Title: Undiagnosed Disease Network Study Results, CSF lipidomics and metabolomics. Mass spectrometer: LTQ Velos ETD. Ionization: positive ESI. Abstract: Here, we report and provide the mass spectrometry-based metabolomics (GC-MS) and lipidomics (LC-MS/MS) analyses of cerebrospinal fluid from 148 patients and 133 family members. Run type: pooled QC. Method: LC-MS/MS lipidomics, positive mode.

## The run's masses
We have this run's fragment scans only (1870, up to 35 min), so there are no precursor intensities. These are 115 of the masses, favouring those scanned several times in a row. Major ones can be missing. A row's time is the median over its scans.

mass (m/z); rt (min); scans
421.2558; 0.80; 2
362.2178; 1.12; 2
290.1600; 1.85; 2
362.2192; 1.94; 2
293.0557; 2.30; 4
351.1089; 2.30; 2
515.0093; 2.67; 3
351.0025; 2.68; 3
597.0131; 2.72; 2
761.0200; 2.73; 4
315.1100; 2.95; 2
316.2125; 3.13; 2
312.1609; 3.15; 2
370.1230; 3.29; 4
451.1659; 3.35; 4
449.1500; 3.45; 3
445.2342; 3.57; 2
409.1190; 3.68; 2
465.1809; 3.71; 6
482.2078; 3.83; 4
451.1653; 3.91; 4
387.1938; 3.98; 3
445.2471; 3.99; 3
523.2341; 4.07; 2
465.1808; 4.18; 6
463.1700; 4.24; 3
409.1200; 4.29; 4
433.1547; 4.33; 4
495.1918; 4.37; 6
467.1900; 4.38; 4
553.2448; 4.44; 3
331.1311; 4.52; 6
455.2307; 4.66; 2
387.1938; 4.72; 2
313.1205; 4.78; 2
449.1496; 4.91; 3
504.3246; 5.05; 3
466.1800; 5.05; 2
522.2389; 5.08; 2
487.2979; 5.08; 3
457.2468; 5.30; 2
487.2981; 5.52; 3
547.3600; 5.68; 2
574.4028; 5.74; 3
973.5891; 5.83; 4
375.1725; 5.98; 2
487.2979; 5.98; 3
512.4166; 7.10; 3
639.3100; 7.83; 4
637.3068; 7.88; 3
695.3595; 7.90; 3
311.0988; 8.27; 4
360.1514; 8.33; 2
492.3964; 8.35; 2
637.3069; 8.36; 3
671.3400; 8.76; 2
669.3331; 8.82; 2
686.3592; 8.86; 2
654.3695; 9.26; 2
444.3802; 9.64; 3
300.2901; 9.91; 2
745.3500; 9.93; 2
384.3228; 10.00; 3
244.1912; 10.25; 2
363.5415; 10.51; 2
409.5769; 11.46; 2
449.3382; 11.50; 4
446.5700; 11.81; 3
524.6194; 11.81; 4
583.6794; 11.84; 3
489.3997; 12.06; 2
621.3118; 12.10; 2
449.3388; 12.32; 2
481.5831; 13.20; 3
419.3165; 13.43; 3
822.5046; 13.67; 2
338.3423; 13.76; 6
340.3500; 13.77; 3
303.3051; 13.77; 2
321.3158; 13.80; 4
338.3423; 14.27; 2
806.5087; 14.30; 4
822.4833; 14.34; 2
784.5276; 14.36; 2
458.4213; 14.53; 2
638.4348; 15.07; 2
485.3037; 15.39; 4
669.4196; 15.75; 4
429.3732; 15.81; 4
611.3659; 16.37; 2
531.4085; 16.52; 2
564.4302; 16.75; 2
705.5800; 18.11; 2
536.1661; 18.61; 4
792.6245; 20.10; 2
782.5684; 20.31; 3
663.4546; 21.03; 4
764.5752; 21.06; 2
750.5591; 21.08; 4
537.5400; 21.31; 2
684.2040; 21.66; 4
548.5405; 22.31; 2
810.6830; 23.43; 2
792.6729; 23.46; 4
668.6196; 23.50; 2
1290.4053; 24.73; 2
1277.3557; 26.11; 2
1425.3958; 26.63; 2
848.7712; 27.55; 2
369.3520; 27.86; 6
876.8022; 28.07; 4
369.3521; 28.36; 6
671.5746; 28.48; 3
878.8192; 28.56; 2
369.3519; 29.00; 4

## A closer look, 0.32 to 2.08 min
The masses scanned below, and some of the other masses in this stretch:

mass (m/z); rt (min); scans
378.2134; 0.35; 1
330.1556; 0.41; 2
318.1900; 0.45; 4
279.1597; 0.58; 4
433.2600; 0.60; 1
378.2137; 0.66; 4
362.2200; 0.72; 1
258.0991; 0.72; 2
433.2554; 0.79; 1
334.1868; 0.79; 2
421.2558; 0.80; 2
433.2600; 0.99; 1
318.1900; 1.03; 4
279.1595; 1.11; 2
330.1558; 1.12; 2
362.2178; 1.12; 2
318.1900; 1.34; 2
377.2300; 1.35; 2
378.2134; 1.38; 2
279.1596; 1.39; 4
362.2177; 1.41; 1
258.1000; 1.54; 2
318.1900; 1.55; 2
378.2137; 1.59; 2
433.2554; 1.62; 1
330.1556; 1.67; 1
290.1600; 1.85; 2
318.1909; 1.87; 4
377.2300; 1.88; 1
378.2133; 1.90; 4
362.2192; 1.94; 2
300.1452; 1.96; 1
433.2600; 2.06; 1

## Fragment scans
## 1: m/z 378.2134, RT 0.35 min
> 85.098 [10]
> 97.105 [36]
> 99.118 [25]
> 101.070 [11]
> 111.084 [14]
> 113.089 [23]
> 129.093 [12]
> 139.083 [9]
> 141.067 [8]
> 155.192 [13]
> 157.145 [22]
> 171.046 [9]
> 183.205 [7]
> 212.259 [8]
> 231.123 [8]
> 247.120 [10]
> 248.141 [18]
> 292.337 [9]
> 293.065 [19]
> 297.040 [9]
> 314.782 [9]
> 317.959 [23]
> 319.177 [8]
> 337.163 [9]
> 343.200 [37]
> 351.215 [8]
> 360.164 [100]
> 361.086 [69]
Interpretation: Fragments with one fitting formula: 157.145 C7H17N4+, 99.118 C7H15+. No formula scored well. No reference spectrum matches.

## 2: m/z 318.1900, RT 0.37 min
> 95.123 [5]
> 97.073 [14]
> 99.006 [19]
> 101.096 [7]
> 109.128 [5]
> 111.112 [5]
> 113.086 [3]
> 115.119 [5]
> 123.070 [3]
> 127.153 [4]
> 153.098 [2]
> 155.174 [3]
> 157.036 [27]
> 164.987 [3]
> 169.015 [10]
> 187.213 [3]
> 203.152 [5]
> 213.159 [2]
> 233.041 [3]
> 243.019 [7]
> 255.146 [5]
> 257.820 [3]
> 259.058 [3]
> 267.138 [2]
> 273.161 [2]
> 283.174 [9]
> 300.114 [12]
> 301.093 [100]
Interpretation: Ion formula C15H28NO6+; adduct and structure open. A better scan would help confirm this. Much of the strong signal is not assigned to this ion.

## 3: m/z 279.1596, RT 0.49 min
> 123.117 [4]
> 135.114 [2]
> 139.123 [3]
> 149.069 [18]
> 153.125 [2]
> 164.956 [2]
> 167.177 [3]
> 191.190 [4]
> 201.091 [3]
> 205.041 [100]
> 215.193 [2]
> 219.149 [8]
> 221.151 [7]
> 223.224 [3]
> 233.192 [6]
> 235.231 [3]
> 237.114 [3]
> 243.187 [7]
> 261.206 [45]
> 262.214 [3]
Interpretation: Ion formula C16H23O4+; adduct and structure open. A better scan would help confirm this. Much of the strong signal is not assigned to this ion.

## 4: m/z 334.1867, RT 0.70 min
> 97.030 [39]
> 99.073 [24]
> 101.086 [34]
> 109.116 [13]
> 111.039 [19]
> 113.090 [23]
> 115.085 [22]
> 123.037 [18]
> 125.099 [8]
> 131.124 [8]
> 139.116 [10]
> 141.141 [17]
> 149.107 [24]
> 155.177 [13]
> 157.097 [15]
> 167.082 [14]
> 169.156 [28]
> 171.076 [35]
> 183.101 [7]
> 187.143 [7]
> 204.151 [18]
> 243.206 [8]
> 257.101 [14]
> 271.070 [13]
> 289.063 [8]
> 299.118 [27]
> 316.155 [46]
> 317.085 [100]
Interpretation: Fragments with one fitting formula: 171.076 C7H11N2O3+, 167.082 C8H11N2O2+, 149.107 C9H13N2+. No formula scored well. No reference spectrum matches.

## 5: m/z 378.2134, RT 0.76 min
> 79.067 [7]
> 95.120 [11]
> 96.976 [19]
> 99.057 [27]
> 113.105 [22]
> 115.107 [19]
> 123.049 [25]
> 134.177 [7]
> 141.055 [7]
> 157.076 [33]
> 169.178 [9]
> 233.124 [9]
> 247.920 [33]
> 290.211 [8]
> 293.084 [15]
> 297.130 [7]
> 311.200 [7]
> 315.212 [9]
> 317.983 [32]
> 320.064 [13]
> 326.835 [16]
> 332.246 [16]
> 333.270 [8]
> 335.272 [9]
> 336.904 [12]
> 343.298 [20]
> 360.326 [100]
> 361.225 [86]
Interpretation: Best ion formula, uncertain: C17H32NO8+. A better scan would help confirm this. Much of the strong signal is not assigned to this ion.

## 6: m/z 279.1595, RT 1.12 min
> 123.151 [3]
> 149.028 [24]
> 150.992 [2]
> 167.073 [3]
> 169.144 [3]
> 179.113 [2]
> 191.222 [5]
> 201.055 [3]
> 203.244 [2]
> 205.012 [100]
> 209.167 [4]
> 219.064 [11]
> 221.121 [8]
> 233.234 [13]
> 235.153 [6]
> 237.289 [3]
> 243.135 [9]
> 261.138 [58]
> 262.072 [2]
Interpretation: Ion formula C16H23O4+; adduct and structure open. A better scan would help confirm this. Much of the strong signal is not assigned to this ion.

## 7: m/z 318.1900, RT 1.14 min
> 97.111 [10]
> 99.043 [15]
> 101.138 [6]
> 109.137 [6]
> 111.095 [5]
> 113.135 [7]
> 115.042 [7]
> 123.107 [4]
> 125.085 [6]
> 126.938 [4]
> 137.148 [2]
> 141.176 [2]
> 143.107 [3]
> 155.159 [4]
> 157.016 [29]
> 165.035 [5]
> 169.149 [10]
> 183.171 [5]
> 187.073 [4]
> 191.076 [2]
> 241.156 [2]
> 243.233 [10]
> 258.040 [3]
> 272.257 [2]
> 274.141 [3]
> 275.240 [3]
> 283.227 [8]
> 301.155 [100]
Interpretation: Ion formula C15H28NO6+; adduct and structure open. A better scan would help confirm this.

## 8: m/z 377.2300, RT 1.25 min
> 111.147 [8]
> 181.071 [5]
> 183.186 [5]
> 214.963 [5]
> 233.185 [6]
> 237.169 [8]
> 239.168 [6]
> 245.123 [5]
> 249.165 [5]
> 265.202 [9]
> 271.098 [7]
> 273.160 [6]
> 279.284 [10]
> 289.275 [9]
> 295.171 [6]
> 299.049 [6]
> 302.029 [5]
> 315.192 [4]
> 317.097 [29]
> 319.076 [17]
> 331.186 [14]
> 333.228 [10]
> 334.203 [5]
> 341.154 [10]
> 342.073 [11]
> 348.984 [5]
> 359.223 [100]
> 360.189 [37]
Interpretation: Best ion formula, uncertain: C20H34NaO5+.

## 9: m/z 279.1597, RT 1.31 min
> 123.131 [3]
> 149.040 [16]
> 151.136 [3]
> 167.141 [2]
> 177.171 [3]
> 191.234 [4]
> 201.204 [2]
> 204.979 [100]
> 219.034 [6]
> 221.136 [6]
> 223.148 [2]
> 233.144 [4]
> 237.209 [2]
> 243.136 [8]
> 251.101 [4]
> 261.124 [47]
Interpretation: Ion formula C16H23O4+; adduct and structure open. A better scan would help confirm this. Much of the strong signal is not assigned to this ion.

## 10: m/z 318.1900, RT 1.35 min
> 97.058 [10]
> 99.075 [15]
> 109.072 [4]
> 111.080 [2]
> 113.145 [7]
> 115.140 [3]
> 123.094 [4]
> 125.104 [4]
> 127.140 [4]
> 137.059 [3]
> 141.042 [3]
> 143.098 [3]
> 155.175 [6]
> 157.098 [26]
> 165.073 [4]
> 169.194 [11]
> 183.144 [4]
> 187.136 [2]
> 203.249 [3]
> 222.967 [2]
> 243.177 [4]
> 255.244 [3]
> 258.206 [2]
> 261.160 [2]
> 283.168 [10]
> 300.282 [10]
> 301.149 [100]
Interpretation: Ion formula C15H28NO6+; adduct and structure open. A better scan would help confirm this.

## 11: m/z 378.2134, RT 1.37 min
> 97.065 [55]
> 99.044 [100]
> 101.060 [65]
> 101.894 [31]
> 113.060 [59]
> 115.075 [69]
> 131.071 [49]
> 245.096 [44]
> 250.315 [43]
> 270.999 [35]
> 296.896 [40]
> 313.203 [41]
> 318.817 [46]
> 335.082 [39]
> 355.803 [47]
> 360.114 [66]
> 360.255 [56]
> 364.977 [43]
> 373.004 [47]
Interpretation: Best ion formula, uncertain: C17H32NO8+. A better scan would help confirm this.

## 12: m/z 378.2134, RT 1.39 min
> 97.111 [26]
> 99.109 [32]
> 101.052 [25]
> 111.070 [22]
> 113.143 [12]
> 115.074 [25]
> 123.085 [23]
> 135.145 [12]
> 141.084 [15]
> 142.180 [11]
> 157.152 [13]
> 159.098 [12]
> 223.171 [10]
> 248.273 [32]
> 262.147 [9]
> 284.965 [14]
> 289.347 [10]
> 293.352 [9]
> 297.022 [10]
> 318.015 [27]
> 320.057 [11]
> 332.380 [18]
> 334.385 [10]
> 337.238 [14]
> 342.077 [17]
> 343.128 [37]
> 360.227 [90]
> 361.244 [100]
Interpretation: Best ion formula, uncertain: C17H32NO8+. A better scan would help confirm this. Much of the strong signal is not assigned to this ion.

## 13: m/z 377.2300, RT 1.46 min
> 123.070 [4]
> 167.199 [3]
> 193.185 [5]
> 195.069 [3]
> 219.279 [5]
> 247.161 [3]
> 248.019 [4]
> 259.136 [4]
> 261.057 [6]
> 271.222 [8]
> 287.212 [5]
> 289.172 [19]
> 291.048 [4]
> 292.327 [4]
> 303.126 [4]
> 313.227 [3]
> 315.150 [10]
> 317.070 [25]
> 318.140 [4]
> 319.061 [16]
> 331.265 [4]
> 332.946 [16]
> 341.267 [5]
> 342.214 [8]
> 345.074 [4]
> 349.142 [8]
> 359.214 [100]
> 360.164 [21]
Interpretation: Best ion formula, uncertain: C20H34NaO5+.

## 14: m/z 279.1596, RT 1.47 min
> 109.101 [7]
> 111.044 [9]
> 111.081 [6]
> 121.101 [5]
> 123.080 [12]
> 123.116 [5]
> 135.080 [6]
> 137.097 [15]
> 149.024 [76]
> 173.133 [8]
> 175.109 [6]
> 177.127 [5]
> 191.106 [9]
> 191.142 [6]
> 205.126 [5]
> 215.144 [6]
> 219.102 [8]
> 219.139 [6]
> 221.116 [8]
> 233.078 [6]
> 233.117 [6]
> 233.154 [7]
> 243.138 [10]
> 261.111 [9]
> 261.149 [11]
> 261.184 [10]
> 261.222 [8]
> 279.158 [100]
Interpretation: Ion C16H23O4+, likely [M+H]+ of C16H22O4; structure open. Estimated probability 1.00.
Structure candidates for C16H22O4 [M+H]+, most likely first: 0.17 Dibutyl phthalate, CCCCOC(=O)c1ccccc1C(=O)OCCCC; 0.05 Octyl hydrogen phthalate, CCCCCCCCOC(=O)c1ccccc1C(=O)O; 0.04 CC(C)(CC(=O)O)c1ccc(C(C)(C)CC(=O)O)cc1; 0.74 none of these
Peak formulas, by exact mass: 279.158: C16H23O4+ (precursor); 261.149: C16H21O3+ (loss of H2O); 243.138: C16H19O2+ (loss of 2 H2O); 233.154: C15H21O2+ (loss of CH2O2); 233.117: C14H17O3+ (loss of C2H6O); 219.139: C14H19O2+ (loss of C2H4O2); 219.102: C13H15O3+ (loss of C3H8O); 215.144: C15H19O+ (loss of CH2O2 + H2O); 177.127: C12H17O+; 173.133: C13H17+; 149.024: C8H5O3+; 137.097: C9H13O+; 135.080: C9H11O+; 123.116: C9H15+; 123.080: C8H11O+; 121.101: C9H13+; 111.081: C7H11O+; 111.044: C6H7O2+; 109.101: C8H13+

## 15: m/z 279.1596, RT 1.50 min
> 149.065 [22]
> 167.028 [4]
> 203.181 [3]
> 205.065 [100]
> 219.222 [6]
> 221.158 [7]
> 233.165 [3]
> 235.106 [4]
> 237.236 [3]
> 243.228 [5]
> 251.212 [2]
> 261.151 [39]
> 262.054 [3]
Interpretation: Ion formula C16H23O4+; adduct and structure open. A better scan would help confirm this. Much of the strong signal is not assigned to this ion.

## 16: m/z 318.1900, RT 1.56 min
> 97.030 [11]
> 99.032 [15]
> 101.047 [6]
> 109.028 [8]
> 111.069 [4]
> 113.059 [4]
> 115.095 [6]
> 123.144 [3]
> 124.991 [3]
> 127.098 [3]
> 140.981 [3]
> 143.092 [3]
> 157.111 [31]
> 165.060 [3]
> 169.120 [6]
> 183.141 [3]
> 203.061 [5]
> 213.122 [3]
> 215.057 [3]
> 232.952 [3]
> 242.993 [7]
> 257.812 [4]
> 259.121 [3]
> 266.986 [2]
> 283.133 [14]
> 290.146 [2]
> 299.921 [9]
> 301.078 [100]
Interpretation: Ion formula C15H28NO6+; adduct and structure open. A better scan would help confirm this. Much of the strong signal is not assigned to this ion.

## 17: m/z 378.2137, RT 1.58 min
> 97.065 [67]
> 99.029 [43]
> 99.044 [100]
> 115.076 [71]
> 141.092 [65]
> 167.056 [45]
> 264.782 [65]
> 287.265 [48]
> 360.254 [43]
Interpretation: Best ion formula, uncertain: C17H32NO8+. A better scan would help confirm this. Estimated probability 0.70.
Peak formulas, by exact mass: 167.056: C5H11O6+; 141.092: C8H13O2+; 115.076: C6H11O2+; 99.044: C5H7O2+; 97.065: C6H9O+

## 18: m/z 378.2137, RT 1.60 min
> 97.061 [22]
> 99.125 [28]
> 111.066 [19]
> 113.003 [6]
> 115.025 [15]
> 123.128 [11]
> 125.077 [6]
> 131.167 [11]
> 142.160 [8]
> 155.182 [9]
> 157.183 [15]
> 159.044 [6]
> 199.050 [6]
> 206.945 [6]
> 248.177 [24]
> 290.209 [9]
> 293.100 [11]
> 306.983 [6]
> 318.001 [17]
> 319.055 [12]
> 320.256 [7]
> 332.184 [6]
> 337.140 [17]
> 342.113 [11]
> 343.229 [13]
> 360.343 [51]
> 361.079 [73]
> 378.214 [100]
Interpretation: Best ion formula, uncertain: C17H32NO8+. A better scan would help confirm this. Much of the strong signal is not assigned to this ion.

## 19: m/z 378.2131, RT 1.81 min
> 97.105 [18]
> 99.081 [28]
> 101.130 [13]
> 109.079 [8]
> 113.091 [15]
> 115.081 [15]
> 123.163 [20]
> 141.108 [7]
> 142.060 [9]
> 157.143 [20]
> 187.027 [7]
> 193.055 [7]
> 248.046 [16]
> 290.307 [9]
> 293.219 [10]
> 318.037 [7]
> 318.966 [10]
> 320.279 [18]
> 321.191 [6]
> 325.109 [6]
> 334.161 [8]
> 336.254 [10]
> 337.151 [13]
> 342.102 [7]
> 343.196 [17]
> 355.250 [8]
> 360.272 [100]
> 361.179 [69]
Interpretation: Best ion formula, uncertain: C18H28N5O4+. A better scan would help confirm this. Much of the strong signal is not assigned to this ion.

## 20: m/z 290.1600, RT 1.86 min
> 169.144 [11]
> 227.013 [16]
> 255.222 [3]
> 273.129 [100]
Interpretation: Best ion formula, uncertain: C13H24NO6+. A better scan would help confirm this. Much of the strong signal is not assigned to this ion.

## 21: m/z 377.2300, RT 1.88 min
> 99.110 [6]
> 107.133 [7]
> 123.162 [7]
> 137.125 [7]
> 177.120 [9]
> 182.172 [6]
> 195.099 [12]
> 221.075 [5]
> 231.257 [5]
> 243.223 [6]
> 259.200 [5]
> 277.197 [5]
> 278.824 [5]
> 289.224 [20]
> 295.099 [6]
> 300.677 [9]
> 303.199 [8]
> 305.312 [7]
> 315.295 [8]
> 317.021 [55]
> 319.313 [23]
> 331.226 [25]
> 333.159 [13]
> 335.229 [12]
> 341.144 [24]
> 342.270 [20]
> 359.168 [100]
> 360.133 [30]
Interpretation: Best ion formula, uncertain: C20H34NaO5+. A better scan would help confirm this. Much of the strong signal is not assigned to this ion.

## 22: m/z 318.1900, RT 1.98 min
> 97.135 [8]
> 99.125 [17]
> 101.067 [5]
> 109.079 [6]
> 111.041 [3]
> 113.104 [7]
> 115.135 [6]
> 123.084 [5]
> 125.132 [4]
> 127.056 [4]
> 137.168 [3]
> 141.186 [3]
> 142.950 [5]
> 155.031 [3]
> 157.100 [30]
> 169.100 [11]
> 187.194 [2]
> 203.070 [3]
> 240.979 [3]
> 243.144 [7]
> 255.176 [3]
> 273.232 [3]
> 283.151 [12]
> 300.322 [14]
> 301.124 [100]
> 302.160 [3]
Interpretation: Ion formula C15H28NO6+; adduct and structure open. A better scan would help confirm this. Much of the strong signal is not assigned to this ion.

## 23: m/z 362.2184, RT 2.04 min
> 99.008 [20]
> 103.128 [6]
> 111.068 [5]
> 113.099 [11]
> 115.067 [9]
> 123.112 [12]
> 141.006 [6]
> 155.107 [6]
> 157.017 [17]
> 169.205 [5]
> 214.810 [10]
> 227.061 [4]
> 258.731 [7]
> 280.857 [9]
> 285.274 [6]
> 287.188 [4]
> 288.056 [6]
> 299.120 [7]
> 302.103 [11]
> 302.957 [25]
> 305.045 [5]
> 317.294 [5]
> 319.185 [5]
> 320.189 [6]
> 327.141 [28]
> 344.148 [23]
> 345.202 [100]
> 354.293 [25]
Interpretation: Fragments with one fitting formula: 155.107 C9H15O2+, 99.008 C4H3O3+. No formula scored well. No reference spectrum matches.

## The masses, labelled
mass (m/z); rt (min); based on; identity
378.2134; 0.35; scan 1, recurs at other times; unassigned (perhaps background, or a peak's tail)
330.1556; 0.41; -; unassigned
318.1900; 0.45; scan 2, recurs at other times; probably C15H28NO6+ (the spectrum may be mixed) (perhaps background, or a peak's tail)
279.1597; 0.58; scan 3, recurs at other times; probably C16H23O4+ (the spectrum may be mixed) (perhaps background, or a peak's tail)
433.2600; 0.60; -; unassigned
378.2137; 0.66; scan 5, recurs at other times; tentatively C17H32NO8+ (the spectrum may be mixed) (perhaps background, or a peak's tail)
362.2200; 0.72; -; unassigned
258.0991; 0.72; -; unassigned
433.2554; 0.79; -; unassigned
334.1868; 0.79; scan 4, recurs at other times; unassigned (perhaps background, or a peak's tail)
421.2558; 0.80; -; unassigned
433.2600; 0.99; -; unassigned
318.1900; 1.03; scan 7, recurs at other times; probably C15H28NO6+ (perhaps background, or a peak's tail)
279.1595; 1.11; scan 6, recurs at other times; probably C16H23O4+ (the spectrum may be mixed) (perhaps background, or a peak's tail)
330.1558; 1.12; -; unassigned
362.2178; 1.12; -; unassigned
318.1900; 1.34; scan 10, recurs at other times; probably C15H28NO6+ (perhaps background, or a peak's tail)
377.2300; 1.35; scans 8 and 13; tentatively C20H34NaO5+
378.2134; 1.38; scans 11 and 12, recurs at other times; tentatively C17H32NO8+ (perhaps background, or a peak's tail)
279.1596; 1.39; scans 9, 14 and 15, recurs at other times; probably C16H22O4 [M+H]+ (perhaps background, or a peak's tail)
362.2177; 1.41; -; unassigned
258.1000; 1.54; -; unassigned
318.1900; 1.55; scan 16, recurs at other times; probably C15H28NO6+ (the spectrum may be mixed) (perhaps background, or a peak's tail)
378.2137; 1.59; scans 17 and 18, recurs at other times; tentatively C17H32NO8+ (perhaps background, or a peak's tail)
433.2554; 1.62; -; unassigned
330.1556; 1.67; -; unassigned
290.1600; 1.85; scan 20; tentatively C13H24NO6+ (the spectrum may be mixed)
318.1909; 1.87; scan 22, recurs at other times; probably C15H28NO6+ (the spectrum may be mixed) (perhaps background, or a peak's tail)
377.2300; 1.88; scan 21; tentatively C20H34NaO5+ (the spectrum may be mixed)
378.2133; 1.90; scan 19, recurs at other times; tentatively C18H28N5O4+ (the spectrum may be mixed) (perhaps background, or a peak's tail)
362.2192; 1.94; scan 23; unassigned
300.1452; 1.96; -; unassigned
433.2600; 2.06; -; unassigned